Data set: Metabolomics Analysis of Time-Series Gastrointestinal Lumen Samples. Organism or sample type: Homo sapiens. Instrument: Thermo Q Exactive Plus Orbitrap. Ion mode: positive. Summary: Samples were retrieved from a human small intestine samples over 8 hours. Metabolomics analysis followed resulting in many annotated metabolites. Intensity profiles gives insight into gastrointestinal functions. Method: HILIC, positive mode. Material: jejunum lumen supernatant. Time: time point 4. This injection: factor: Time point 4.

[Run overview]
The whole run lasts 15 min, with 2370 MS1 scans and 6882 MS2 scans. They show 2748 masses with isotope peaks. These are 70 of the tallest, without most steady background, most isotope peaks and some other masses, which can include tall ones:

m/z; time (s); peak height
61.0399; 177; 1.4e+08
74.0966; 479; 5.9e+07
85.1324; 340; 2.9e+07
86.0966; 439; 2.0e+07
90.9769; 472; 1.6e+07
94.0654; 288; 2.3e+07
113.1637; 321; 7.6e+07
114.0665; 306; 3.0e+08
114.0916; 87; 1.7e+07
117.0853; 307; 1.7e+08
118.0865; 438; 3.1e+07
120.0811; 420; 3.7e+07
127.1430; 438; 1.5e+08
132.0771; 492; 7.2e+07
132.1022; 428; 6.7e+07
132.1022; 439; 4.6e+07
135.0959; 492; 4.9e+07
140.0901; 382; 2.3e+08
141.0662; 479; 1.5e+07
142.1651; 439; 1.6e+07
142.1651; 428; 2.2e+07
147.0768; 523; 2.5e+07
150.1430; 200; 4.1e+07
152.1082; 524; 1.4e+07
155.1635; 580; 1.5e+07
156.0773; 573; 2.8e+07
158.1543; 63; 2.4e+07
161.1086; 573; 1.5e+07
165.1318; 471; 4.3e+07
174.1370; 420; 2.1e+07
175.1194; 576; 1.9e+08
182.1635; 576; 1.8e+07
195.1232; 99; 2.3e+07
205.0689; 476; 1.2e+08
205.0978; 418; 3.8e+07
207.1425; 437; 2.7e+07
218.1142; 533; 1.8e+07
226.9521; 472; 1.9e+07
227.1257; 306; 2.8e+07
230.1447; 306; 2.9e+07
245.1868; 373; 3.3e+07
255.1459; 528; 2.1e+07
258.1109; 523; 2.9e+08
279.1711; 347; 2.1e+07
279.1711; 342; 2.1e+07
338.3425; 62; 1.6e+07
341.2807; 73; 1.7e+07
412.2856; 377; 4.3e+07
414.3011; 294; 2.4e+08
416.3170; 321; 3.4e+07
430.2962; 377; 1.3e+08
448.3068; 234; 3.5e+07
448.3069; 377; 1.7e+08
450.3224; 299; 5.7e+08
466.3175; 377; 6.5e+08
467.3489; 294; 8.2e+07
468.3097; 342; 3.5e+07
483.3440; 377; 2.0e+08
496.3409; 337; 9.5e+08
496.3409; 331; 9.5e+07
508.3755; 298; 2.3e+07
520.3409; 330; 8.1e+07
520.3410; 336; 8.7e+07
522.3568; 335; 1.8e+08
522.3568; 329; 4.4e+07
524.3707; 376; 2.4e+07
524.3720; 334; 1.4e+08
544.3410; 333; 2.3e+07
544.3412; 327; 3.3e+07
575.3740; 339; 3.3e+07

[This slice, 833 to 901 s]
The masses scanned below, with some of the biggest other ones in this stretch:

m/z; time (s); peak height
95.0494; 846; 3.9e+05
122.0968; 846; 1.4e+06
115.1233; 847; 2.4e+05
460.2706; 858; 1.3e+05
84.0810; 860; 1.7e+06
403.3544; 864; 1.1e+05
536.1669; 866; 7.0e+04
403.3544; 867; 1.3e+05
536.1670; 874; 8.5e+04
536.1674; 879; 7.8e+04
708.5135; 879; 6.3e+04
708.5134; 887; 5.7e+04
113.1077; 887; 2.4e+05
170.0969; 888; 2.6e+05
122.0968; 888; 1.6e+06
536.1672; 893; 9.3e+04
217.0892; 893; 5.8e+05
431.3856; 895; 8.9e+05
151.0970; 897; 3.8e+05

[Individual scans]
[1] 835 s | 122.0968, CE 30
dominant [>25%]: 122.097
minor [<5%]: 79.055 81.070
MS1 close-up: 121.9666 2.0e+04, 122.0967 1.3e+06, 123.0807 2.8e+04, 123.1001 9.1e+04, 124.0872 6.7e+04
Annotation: Composition C8H12N+; not identified further. A better scan would help confirm this. Confidence 0.98.

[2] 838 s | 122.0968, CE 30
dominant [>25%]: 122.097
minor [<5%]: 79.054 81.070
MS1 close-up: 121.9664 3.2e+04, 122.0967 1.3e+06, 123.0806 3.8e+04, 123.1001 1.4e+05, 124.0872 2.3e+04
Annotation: Composition C8H12N+; not identified further. A better scan would help confirm this. Confidence 0.98.

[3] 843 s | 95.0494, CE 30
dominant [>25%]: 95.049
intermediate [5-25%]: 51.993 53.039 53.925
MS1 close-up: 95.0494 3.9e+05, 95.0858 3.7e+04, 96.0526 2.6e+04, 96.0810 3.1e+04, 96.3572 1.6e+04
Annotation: Mass differences fit C2H2O to 53.039. Tentative composition C6H7O+.

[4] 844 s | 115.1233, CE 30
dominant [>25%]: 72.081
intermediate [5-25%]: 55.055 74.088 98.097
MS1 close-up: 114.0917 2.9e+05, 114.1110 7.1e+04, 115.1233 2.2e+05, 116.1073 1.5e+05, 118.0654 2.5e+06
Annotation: Likely formula C6H14N2 ([M+H]+, ion C6H15N2+). Confidence 0.73.

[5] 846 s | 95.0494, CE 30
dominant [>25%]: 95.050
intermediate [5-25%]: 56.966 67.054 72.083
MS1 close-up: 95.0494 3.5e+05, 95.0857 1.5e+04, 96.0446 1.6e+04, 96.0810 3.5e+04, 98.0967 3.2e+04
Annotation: Mass differences fit CO to 67.054. Tentative composition C6H7O+.

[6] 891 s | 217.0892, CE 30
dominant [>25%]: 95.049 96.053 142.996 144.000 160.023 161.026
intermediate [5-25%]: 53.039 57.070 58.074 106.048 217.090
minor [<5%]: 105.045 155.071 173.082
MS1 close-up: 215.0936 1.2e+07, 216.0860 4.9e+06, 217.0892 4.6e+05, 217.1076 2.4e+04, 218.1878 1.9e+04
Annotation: Reads as magnesium adduct ion (MgC4H16N3O4Na+). Confidence 0.55.

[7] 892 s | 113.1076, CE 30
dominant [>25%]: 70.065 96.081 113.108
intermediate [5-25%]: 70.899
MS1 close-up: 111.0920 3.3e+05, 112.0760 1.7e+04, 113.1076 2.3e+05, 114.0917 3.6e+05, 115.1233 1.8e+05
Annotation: Mass differences fit NH3 to 96.081. Likely formula C6H12N2 ([M+H]+, ion C6H13N2+). Confidence 0.88.

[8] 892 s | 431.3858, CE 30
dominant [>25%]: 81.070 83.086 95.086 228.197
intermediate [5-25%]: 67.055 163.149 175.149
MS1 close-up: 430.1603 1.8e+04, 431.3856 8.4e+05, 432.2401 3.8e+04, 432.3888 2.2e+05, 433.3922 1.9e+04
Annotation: Fragments with one fitting formula: 95.086 C7H11+, 83.086 C6H11+, 81.070 C6H9+, 67.055 C5H7+.

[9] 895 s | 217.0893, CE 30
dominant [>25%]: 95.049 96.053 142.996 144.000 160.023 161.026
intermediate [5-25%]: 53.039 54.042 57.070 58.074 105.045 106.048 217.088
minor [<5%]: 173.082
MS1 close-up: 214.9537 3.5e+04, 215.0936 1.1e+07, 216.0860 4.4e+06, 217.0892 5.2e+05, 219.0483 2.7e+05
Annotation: Reads as magnesium adduct ion (MgC4H16N3O4Na+). Confidence 0.55.

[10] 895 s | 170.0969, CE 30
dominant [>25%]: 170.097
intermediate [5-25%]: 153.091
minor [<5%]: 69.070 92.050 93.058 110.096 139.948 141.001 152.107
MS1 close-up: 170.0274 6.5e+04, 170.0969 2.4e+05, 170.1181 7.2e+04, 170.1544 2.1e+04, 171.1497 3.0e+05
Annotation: Mass differences fit C6H6 to 92.050. Composition C12H12N+; not identified further.

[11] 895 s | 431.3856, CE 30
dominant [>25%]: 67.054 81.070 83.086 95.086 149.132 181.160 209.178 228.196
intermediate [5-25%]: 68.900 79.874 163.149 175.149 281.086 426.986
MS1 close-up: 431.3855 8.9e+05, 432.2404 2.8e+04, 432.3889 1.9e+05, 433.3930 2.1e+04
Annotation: Fragments with one fitting formula: 163.149 C12H19+, 95.086 C7H11+, 83.086 C6H11+, 81.070 C6H9+, 67.054 C5H7+. Candidate ion formulas, none certain: C24H51N2O4+, score 0.76.

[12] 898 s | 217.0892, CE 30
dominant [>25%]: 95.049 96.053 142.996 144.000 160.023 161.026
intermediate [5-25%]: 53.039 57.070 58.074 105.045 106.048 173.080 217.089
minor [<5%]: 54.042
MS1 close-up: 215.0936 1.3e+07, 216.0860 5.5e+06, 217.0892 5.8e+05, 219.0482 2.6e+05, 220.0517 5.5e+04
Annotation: Reads as magnesium adduct ion (MgC4H16N3O4Na+). Confidence 0.55.

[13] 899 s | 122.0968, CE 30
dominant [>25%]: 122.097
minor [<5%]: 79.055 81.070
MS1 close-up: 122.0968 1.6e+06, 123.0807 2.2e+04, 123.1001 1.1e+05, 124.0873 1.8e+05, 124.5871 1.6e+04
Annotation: Composition C8H12N+; not identified further. A better scan would help confirm this. Confidence 0.98.

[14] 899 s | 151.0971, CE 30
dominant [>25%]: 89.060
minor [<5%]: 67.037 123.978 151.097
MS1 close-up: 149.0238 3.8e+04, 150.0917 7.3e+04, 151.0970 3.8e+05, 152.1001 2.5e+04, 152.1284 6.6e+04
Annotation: Likely formula C6H14O4 ([M+H]+, ion C6H15O4+). Confidence 0.77.
Chance of each structure for C6H14O4 [M+H]+: 41% Triethylene glycol, OCCOCCOCCO; 59% none of these

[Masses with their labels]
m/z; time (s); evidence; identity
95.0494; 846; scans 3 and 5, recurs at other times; tentatively C6H7O+ (perhaps background, or a peak's tail)
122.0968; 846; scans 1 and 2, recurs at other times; probably C8H12N+ (perhaps background, or a peak's tail)
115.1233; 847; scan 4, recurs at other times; probably C6H14N2 [M+H]+ (perhaps background, or a peak's tail)
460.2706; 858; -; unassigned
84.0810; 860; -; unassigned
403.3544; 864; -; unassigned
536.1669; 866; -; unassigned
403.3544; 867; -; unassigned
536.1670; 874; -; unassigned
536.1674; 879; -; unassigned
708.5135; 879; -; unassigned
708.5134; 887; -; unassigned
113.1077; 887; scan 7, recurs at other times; probably C6H12N2 [M+H]+ (perhaps background, or a peak's tail)
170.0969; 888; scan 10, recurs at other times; probably C12H12N+ (perhaps background, or a peak's tail)
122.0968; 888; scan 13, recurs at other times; probably C8H12N+ (perhaps background, or a peak's tail)
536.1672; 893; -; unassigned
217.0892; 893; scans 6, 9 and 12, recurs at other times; probably a magnesium adduct ion (perhaps background, or a peak's tail)
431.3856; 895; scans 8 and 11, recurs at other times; unassigned (perhaps background, or a peak's tail)
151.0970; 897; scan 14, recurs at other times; probably C6H14O4 [M+H]+ (perhaps background, or a peak's tail)